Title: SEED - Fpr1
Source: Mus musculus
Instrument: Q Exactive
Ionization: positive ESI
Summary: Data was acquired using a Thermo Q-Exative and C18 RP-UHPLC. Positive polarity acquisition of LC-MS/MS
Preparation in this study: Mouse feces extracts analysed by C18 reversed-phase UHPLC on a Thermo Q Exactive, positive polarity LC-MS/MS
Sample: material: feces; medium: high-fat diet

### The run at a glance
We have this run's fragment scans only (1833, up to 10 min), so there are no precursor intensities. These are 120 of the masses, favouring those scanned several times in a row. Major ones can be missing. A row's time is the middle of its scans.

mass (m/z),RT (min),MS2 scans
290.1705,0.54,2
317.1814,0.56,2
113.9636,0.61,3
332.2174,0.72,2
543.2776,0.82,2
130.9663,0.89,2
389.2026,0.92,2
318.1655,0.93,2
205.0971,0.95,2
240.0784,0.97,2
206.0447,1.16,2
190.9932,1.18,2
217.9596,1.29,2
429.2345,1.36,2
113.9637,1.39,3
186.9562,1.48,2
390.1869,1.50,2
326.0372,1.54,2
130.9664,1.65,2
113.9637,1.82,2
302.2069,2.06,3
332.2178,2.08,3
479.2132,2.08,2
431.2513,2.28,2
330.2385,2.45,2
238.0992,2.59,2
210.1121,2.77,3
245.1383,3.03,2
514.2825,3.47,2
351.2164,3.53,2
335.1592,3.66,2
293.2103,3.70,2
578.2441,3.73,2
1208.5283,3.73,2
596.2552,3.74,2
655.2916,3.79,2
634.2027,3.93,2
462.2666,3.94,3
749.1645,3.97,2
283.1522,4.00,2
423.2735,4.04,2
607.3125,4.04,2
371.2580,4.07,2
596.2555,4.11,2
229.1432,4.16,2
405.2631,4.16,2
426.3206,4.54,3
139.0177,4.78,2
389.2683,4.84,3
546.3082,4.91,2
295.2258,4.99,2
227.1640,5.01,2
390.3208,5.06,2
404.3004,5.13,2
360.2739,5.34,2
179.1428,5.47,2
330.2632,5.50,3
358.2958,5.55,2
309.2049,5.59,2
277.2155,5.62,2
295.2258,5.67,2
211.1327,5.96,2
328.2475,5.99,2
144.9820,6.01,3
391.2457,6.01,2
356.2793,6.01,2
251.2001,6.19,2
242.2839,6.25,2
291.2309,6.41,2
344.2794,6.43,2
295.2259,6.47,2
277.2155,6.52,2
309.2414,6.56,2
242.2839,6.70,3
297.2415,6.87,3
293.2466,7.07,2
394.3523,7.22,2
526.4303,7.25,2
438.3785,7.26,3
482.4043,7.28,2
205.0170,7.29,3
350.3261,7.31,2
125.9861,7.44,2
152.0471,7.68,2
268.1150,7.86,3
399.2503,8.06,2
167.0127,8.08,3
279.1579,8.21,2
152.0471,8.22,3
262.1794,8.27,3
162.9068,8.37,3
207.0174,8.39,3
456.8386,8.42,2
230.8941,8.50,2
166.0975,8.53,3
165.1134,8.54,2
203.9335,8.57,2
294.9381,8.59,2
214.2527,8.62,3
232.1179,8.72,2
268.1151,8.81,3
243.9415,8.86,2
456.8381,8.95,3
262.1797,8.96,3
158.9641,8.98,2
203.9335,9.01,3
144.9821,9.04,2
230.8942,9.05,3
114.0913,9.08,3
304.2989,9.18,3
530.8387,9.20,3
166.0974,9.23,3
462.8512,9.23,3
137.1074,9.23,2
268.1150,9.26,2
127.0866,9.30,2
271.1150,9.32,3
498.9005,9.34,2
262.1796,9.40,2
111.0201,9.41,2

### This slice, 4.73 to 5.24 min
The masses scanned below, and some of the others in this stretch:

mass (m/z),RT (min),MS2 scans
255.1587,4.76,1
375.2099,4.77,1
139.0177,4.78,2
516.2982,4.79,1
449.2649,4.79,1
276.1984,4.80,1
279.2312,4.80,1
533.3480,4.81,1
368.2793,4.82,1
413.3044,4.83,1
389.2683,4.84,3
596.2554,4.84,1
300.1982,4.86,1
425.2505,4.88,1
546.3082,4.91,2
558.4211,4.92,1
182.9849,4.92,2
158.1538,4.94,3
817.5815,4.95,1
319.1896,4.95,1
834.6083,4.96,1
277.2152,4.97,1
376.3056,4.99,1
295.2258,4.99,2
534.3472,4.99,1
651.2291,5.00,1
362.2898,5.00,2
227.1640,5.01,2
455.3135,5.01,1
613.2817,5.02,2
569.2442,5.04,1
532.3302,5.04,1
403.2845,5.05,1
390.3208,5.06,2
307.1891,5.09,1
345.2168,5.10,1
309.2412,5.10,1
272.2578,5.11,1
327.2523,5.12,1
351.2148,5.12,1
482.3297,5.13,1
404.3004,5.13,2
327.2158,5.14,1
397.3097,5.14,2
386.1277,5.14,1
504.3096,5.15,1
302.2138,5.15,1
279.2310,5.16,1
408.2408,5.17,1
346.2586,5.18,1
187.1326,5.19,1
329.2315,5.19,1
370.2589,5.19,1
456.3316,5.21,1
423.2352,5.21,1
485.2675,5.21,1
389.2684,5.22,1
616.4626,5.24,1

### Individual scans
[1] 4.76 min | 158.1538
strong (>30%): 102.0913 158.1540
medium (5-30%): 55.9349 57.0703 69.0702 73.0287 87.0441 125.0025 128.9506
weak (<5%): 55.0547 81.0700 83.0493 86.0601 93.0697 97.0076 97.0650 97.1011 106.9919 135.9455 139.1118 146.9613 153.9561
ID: Likely formula C9H19NO ([M+H]+, ion C9H20NO+). Confidence 0.85.
Peaks: 55.0547 = C4H7+ (C5H13NO lost); 57.0703 = C4H9+ (C5H11NO lost); 69.0702 = C5H9+ (C4H11NO lost); 81.0700 = C6H9+; 83.0493 = C5H7O+; 86.0601 = C4H8NO+ (C5H12 lost); 97.1011 = C7H13+ (C2H7NO lost); 102.0913 = C5H12NO+ (C4H8 lost); 158.1540 = C9H20NO+ (precursor)
Possible structures for C9H19NO [M+H]+ (probability): 3-methyl-N-(2-methylpropyl)butanamide, CC(C)CNC(=O)CC(C)C (0.06); N-(2-methylpropyl)pentanamide, CCCCC(=O)NCC(C)C (0.06); N,N-dibutylformamide, CCCCN(C=O)CCCC (0.05); other (0.83)

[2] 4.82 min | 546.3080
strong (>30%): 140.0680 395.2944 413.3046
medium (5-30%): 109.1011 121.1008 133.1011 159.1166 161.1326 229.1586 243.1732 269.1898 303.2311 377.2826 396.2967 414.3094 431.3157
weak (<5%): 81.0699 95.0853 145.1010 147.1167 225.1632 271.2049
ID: Tentative composition C27H48NO8S+.

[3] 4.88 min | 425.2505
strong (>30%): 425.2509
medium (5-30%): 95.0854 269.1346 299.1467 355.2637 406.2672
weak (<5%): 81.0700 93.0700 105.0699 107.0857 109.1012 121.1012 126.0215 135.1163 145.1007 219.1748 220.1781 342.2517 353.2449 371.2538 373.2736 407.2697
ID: Tentative composition C21H38NaO7+. This spectrum alone may not be enough to confirm it.

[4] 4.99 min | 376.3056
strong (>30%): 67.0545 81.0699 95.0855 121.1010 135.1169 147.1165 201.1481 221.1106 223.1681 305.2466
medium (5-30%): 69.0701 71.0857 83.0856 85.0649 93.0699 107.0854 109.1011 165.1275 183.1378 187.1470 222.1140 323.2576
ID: Likely formula C20H38O5 ([M+NH4]+, ion C20H42NO5+). Confidence 0.77.
Peaks: 67.0545 = C5H7+; 69.0701 = C5H9+; 71.0857 = C5H11+; 81.0699 = C6H9+; 83.0856 = C6H11+; 85.0649 = C5H9O+; 93.0699 = C7H9+; 95.0855 = C7H11+; 107.0854 = C8H11+; 109.1011 = C8H13+; 121.1010 = C9H13+; 135.1169 = C10H15+; 147.1165 = C11H15+; 165.1275 = C11H17O+; 183.1378 = C11H19O2+; 201.1481 = C11H21O3+ (C9H21NO2 lost); 305.2466 = C20H33O2+; 323.2576 = C20H35O3+ (2 H2O + NH3 lost)

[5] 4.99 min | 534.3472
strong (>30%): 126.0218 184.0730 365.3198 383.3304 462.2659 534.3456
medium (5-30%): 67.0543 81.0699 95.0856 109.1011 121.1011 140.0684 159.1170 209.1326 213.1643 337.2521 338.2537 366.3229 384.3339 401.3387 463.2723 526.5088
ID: Fragments with one fitting formula: 159.1170 C12H15+, 121.1011 C9H13+, 109.1011 C8H13+, 95.0856 C7H11+, 81.0699 C6H9+, 67.0543 C5H7+.

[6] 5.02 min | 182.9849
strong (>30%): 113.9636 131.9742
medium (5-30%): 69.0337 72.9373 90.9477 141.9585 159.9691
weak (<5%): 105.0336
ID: Likely inorganic or metal-containing ion. Confidence 0.80.

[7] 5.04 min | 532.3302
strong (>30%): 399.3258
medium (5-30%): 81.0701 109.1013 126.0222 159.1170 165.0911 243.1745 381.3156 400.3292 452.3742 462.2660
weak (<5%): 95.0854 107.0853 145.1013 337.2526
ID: Ion formula C27H50NO7S+; adduct and structure open. This scan alone may not settle the call.

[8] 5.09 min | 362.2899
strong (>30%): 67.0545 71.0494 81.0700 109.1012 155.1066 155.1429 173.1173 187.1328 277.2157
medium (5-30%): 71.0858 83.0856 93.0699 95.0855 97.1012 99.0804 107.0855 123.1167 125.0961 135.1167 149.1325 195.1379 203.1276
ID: Likely formula C19H36O5 ([M+NH4]+, ion C19H40NO5+). Confidence 0.97.
Peaks: 67.0545 = C5H7+; 71.0494 = C4H7O+; 71.0858 = C5H11+; 81.0700 = C6H9+; 83.0856 = C6H11+; 93.0699 = C7H9+; 95.0855 = C7H11+; 97.1012 = C7H13+; 99.0804 = C6H11O+; 107.0855 = C8H11+; 109.1012 = C8H13+; 123.1167 = C9H15+; 125.0961 = C8H13O+; 135.1167 = C10H15+; 149.1325 = C11H17+; 155.1066 = C9H15O2+; 155.1429 = C10H19O+; 173.1173 = C9H17O3+ (C10H23NO2 lost); 187.1328 = C10H19O3+ (C9H21NO2 lost); 195.1379 = C12H19O2+; 203.1276 = C10H19O4+ (C9H21NO lost); 277.2157 = C18H29O2+

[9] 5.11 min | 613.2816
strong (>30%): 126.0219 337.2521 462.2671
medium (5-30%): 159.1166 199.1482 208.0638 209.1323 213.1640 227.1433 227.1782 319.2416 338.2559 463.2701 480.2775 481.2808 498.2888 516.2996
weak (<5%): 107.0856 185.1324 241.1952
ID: Ion formula C26H49N2O10S2+; adduct and structure open.

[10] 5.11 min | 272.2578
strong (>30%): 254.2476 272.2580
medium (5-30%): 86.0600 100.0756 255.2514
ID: Likely formula C16H33NO2 ([M+H]+, ion C16H34NO2+). Confidence 0.81.
Peaks: 86.0600 = C4H8NO+ (C12H26O lost); 100.0756 = C5H10NO+ (C11H24O lost); 254.2476 = C16H32NO+ (H2O lost); 272.2580 = C16H34NO2+ (precursor)
Possible structures for C16H33NO2 [M+H]+ (probability): CCCCCCCCCCCCN1CCOC(O)C1 (in silico) (0.11); other (0.89)

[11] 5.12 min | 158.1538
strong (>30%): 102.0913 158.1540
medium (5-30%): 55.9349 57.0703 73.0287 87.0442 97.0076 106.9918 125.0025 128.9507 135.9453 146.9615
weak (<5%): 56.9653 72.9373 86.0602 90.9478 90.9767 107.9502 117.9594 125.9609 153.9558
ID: Likely formula C9H19NO ([M+H]+, ion C9H20NO+).

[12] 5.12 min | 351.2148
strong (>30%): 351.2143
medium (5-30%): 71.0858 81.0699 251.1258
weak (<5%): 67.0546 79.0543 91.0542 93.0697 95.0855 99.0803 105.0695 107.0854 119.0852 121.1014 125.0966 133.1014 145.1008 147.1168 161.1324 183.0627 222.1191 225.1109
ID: Tentative composition C18H32NaO5+. This ion alone may not settle the call. Confidence 0.66.
Peaks: 67.0546 = C5H7+; 71.0858 = C5H11+; 79.0543 = C6H7+; 81.0699 = C6H9+; 91.0542 = C7H7+; 93.0697 = C7H9+; 95.0855 = C7H11+; 99.0803 = C6H11O+; 105.0695 = C8H9+; 107.0854 = C8H11+; 119.0852 = C9H11+; 121.1014 = C9H13+; 125.0966 = C8H13O+; 133.1014 = C10H13+; 145.1008 = C11H13+; 147.1168 = C11H15+; 161.1324 = C12H17+; 183.0627 = C7H12NaO4+ (C11H20O lost); 251.1258 = C12H20NaO4+ (C6H12O lost); 351.2143 = C18H32NaO5+ (precursor)

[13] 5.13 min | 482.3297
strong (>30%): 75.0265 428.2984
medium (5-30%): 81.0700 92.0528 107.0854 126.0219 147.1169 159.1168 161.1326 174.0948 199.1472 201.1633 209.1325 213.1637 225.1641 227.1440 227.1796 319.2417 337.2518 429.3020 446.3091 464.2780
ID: Likely formula C27H47NO4S ([M+H]+, ion C27H48NO4S+). Confidence 0.96. Class: Steroids and steroid derivatives.
Peaks: 75.0265 = C3H7S+; 81.0700 = C6H9+; 92.0528 = C3H10NS+; 107.0854 = C8H11+; 126.0219 = C2H8NO3S+; 147.1169 = C11H15+; 159.1168 = C12H15+; 161.1326 = C12H17+; 174.0948 = C8H16NOS+; 199.1472 = C15H19+; 201.1633 = C15H21+; 209.1325 = C16H17+; 213.1637 = C16H21+; 225.1641 = C17H21+; 227.1796 = C17H23+; 319.2417 = C24H31+; 337.2518 = C24H33O+; 428.2984 = C27H42NOS+ (3 H2O lost); 446.3091 = C27H44NO2S+ (2 H2O lost)
Possible structures for C27H47NO4S [M+H]+ (probability): CSCCNC(=O)CCC(C)C1CCC2C3C(O)CC4CC(O)CCC4(C)C3CC(O)C12C (0.45); CSCCNC(=O)CCC(C)C1CCC2C3C(O)C(O)C4CC(O)CCC4(C)C3CCC12C (0.14); CSCCNC(=O)CCC(C)C1C(O)CC2C3C(O)CC4CC(O)CCC4(C)C3CCC21C (in silico) (0.03); other (0.38)

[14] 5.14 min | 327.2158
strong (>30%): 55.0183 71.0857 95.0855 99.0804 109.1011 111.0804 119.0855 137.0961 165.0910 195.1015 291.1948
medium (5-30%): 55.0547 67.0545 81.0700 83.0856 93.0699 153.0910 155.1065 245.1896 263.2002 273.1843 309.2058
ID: Ion formula C18H31O5+; adduct and structure open. Confidence 1.00.
Peaks: 55.0183 = C3H3O+; 55.0547 = C4H7+; 67.0545 = C5H7+; 71.0857 = C5H11+; 81.0700 = C6H9+; 83.0856 = C6H11+; 93.0699 = C7H9+; 95.0855 = C7H11+; 99.0804 = C6H11O+; 109.1011 = C8H13+; 111.0804 = C7H11O+; 119.0855 = C9H11+; 137.0961 = C9H13O+ (C9H18O4 lost); 153.0910 = C9H13O2+ (C9H18O3 lost); 155.1065 = C9H15O2+ (C9H16O3 lost); 165.0910 = C10H13O2+ (C8H18O3 lost); 195.1015 = C11H15O3+ (C7H16O2 lost); 245.1896 = C17H25O+; 263.2002 = C17H27O2+ (CH2O2 + H2O lost); 273.1843 = C18H25O2+ (3 H2O lost); 291.1948 = C18H27O3+ (2 H2O lost); 309.2058 = C18H29O4+ (H2O lost)

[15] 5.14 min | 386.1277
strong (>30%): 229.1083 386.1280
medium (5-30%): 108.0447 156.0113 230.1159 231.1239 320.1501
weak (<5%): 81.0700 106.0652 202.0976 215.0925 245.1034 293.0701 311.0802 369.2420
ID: Level 3: related to the [M+H]+ ion of Sulfapyrazole, Cc1cc(NS(=O)(=O)c2ccc(N)cc2)n(-c2ccccc2)n1, with +C2H3NO (+57.0215 Da). Formula C18H19N5O3S, [M+H]+. Treat the relationship as a lead only.
Peaks: 106.0652 = C7H8N+; 108.0447 = C6H6NO+; 156.0113 = C6H6NO2S+; 202.0976 = C11H12N3O+ (C7H8N2O2S lost); 215.0925 = C11H11N4O+ (C7H9NO2S lost); 229.1083 = C12H13N4O+ (C6H7NO2S lost); 230.1159 = C12H14N4O+•; 231.1239 = C12H15N4O+ (C6H5NO2S lost); 293.0701 = C12H13N4O3S+ (C6H7N lost); 386.1280 = C18H20N5O3S+ (precursor)

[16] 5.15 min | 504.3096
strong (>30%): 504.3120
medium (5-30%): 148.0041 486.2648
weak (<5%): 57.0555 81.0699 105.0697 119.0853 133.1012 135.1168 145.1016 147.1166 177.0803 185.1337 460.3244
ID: Comes out with scan 13, and the two masses fit one molecule, C27H47NO4S, as [M+H]+ there and [M+Na]+ here. That would make the ion C27H47NNaO4S+.
Peaks: 81.0699 = C6H9+; 105.0697 = C8H9+; 119.0853 = C9H11+; 133.1012 = C10H13+; 135.1168 = C10H15+; 145.1016 = C11H13+; 147.1166 = C11H15+; 148.0041 = C2H7NNaO3S+; 504.3120 = C27H47NNaO4S+ (precursor)

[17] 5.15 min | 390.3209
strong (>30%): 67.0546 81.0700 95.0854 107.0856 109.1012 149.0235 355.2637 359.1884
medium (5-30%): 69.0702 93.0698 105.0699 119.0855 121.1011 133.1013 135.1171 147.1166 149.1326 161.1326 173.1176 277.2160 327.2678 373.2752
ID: Likely formula C21H40O5 ([M+NH4]+, ion C21H44NO5+). This scan alone may not settle the call. Confidence 0.85.
Peaks: 67.0546 = C5H7+; 69.0702 = C5H9+; 81.0700 = C6H9+; 93.0698 = C7H9+; 95.0854 = C7H11+; 105.0699 = C8H9+; 107.0856 = C8H11+; 109.1012 = C8H13+; 119.0855 = C9H11+; 121.1011 = C9H13+; 133.1013 = C10H13+; 135.1171 = C10H15+; 147.1166 = C11H15+; 149.1326 = C11H17+; 161.1326 = C12H17+; 173.1176 = C9H17O3+; 277.2160 = C18H29O2+

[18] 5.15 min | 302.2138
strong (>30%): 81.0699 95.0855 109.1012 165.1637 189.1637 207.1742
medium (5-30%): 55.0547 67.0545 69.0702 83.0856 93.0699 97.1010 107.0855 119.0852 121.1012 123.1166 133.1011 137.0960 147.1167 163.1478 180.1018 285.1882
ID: Tentative composition C16H32NO2S+. This scan alone may not settle the call. Confidence 0.77.
Peaks: 55.0547 = C4H7+; 67.0545 = C5H7+; 69.0702 = C5H9+; 81.0699 = C6H9+; 83.0856 = C6H11+; 93.0699 = C7H9+; 95.0855 = C7H11+; 97.1010 = C7H13+; 107.0855 = C8H11+; 109.1012 = C8H13+ (C8H19NO2S lost); 119.0852 = C9H11+; 121.1012 = C9H13+; 123.1166 = C9H15+ (C7H17NO2S lost); 133.1011 = C10H13+; 137.0960 = C9H13O+; 147.1167 = C11H15+; 163.1478 = C12H19+; 165.1637 = C12H21+ (C4H11NO2S lost); 189.1637 = C14H21+; 207.1742 = C14H23O+; 285.1882 = C16H29O2S+ (NH3 lost)

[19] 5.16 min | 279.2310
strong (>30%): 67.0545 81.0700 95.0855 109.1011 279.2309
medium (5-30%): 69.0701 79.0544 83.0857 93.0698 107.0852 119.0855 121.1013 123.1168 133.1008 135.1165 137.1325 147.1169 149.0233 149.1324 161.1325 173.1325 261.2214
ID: Ion formula C18H31O2+; adduct and structure open. Confidence 1.00. Class: Fatty Acyls.
Peaks: 67.0545 = C5H7+; 69.0701 = C5H9+; 79.0544 = C6H7+; 81.0700 = C6H9+ (C12H22O2 lost); 83.0857 = C6H11+ (C12H20O2 lost); 93.0698 = C7H9+ (C11H22O2 lost); 95.0855 = C7H11+ (C11H20O2 lost); 107.0852 = C8H11+ (C10H20O2 lost); 109.1011 = C8H13+ (C10H18O2 lost); 119.0855 = C9H11+ (C9H20O2 lost); 121.1013 = C9H13+ (C9H18O2 lost); 123.1168 = C9H15+ (C9H16O2 lost); 133.1008 = C10H13+ (C8H18O2 lost); 135.1165 = C10H15+ (C8H16O2 lost); 137.1325 = C10H17+ (C8H14O2 lost); 147.1169 = C11H15+ (C7H16O2 lost); 149.1324 = C11H17+ (C7H14O2 lost); 161.1325 = C12H17+ (C6H14O2 lost); 261.2214 = C18H29O+ (H2O lost); 279.2309 = C18H31O2+ (precursor)

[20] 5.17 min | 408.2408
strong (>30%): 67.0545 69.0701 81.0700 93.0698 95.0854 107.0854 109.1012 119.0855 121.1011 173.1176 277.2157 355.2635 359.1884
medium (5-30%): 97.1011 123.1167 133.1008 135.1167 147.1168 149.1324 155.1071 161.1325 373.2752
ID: Likely formula C19H34O6S ([M+NH4]+, ion C19H38NO6S+). Confidence 0.79.
Peaks: 67.0545 = C5H7+; 69.0701 = C5H9+; 81.0700 = C6H9+; 93.0698 = C7H9+; 95.0854 = C7H11+; 97.1011 = C7H13+; 107.0854 = C8H11+; 109.1012 = C8H13+; 119.0855 = C9H11+; 121.1011 = C9H13+; 123.1167 = C9H15+; 133.1008 = C10H13+; 135.1167 = C10H15+; 147.1168 = C11H15+; 149.1324 = C11H17+; 155.1071 = C9H15O2+; 161.1325 = C12H17+; 173.1176 = C9H17O3+; 277.2157 = C18H29O2+; 359.1884 = C18H31O5S+

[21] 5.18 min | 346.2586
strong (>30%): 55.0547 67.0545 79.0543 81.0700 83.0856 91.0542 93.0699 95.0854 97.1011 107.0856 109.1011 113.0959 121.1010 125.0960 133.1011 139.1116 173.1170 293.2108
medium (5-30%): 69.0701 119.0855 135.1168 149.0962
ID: Ion formula C18H36NO5+; adduct and structure open. Confidence 1.00.
Peaks: 55.0547 = C4H7+; 67.0545 = C5H7+; 69.0701 = C5H9+; 79.0543 = C6H7+; 81.0700 = C6H9+; 83.0856 = C6H11+; 91.0542 = C7H7+; 93.0699 = C7H9+; 95.0854 = C7H11+; 97.1011 = C7H13+; 107.0856 = C8H11+; 109.1011 = C8H13+; 113.0959 = C7H13O+; 119.0855 = C9H11+; 121.1010 = C9H13+; 125.0960 = C8H13O+; 133.1011 = C10H13+; 135.1168 = C10H15+; 139.1116 = C9H15O+; 149.0962 = C10H13O+; 173.1170 = C9H17O3+ (C9H19NO2 lost); 293.2108 = C18H29O3+ (2 H2O + NH3 lost)

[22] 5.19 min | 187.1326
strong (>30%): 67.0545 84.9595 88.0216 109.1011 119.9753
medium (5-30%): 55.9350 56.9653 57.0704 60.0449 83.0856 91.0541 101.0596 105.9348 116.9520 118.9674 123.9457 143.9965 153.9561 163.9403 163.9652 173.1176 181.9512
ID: Likely formula C10H18O3 ([M+H]+, ion C10H19O3+). Confidence 0.77.
Peaks: 57.0704 = C4H9+ (C6H10O3 lost); 67.0545 = C5H7+ (C5H12O3 lost); 83.0856 = C6H11+ (C4H8O3 lost); 91.0541 = C7H7+; 101.0596 = C5H9O2+ (C5H10O lost); 109.1011 = C8H13+ (C2H6O3 lost); 173.1176 = C9H17O3+ (CH2 lost)

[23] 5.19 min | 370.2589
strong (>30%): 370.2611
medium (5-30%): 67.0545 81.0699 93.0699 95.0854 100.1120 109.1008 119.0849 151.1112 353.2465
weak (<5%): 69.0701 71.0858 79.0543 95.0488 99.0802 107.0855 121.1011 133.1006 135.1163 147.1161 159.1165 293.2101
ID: Candidate ion formulas, none certain: C20H36NO5+ 0.83. Assuming C20H36NO5+: fragment formulas: 293.2101 C18H29O3+, 159.1165 C12H15+, 151.1112 C10H15O+, 147.1161 C11H15+, 135.1163 C10H15+, 133.1006 C10H13+, 121.1011 C9H13+, 119.0849 C9H11+, 109.1008 C8H13+, 107.0855 C8H11+, 100.1120 C6H14N+, 99.0802 C6H11O+, 95.0854 C7H11+, 95.0488 C6H7O+, 93.0699 C7H9+, 81.0699 C6H9+, 79.0543 C6H7+, 71.0858 C5H11+, 69.0701 C5H9+, 67.0545 C5H7+.

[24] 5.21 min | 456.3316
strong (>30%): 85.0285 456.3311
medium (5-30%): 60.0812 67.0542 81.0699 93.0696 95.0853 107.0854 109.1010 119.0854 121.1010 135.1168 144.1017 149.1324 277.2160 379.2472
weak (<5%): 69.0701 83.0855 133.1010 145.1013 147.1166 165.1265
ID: Fragments are those of a acylcarnitine. Mass fits CAR 18:2;O2, C25H45NO6, as [M+H]+.
Peaks: 60.0812 = C3H10N+; 67.0542 = C5H7+; 69.0701 = C5H9+; 81.0699 = C6H9+; 85.0285 = C4H5O2+; 93.0696 = C7H9+; 95.0853 = C7H11+; 107.0854 = C8H11+; 109.1010 = C8H13+; 119.0854 = C9H11+; 121.1010 = C9H13+; 133.1010 = C10H13+; 135.1168 = C10H15+; 144.1017 = C7H14NO2+; 147.1166 = C11H15+; 149.1324 = C11H17+; 277.2160 = C18H29O2+ (C7H17NO4 lost); 379.2472 = C22H35O5+; 456.3311 = C25H46NO6+ (precursor)

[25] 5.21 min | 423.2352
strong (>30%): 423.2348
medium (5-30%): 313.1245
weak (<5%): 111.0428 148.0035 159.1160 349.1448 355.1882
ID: Likely formula C21H36O7 ([M+Na]+, ion C21H36NaO7+). This scan alone may not settle the call. Confidence 0.81.
Peaks: 159.1160 = C12H15+; 313.1245 = C13H22NaO7+ (C8H14 lost); 423.2348 = C21H36NaO7+ (precursor)
Possible structures for C21H36O7 [M+Na]+ (probability): CCC1OC(=O)C(C)C(O)C(C)C(O)C2(C)CC(C)C3(O2)OC1(C)C(O)C3C (0.08); CCC1OC(=O)C(C)C(O)C(C)C2OC(=C(C)CC2(C)O)C(C)C(O)C1(C)O (0.05); CCC1OC(=O)C(C)C(O)C(C)C2OC3(OC1(C)C(O)C3C)C(C)CC2(C)O (0.03); other (0.84)

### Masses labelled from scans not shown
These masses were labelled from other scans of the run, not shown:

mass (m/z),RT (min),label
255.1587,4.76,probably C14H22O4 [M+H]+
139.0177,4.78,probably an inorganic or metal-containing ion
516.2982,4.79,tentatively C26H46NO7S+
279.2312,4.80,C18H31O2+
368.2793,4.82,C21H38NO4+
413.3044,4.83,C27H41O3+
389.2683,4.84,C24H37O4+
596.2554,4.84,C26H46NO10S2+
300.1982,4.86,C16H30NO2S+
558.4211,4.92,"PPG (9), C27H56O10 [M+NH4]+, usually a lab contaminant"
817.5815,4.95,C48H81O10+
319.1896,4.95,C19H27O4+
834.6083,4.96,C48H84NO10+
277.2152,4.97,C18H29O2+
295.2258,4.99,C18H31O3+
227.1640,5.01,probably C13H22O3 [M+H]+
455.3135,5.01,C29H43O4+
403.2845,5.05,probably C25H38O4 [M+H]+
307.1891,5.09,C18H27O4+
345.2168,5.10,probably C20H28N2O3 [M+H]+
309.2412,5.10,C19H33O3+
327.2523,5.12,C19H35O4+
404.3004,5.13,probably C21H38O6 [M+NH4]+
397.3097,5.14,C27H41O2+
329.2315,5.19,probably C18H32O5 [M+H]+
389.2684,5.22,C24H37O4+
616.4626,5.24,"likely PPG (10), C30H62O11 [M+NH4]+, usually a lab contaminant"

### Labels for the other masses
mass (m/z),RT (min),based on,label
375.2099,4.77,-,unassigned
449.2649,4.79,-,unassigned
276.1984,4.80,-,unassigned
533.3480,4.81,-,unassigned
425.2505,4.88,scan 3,tentatively C21H38NaO7+
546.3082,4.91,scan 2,tentatively C27H48NO8S+
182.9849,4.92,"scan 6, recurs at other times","probably an inorganic or metal-containing ion (perhaps background, or a peak's tail)"
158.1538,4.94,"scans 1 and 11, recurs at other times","probably C9H19NO [M+H]+ (perhaps background, or a peak's tail)"
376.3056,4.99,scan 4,probably C20H38O5 [M+NH4]+
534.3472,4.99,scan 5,unassigned
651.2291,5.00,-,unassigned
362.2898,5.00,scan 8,probably C19H36O5 [M+NH4]+
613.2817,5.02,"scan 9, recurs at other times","probably C26H49N2O10S2+ (perhaps background, or a peak's tail)"
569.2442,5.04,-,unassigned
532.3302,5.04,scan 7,probably C27H50NO7S+
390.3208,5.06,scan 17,probably C21H40O5 [M+NH4]+
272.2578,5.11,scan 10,probably C16H33NO2 [M+H]+
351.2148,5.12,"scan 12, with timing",probably [M+Na]+ of the molecule that gives 329.2315 (C18H32O5)
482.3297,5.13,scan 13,probably C27H47NO4S [M+H]+
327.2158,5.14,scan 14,C18H31O5+
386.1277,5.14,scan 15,probably C18H19N5O3S [M+H]+
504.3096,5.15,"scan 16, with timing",probably [M+Na]+ of the molecule that gives 482.3297 (C27H47NO4S)
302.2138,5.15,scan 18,tentatively C16H32NO2S+
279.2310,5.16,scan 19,C18H31O2+
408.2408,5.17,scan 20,probably C19H34O6S [M+NH4]+
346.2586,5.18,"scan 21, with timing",probably [M+NH4]+ of the molecule that gives 329.2315 (C18H32O5)
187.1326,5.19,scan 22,probably C10H18O3 [M+H]+
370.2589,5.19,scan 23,unassigned
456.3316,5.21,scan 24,"CAR 18:2;O2, C25H45NO6 [M+H]+"
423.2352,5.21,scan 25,probably C21H36O7 [M+Na]+
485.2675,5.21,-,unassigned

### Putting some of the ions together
- At 5.13 min, 2 masses probably come from one molecule, C27H47NO4S: 482.3297 [M+H]+ and 504.3096 [M+Na]+.
- At 5.19 min, 3 masses probably come from one molecule, C18H32O5: 329.2315 [M+H]+, 351.2148 [M+Na]+ and 346.2586 [M+NH4]+.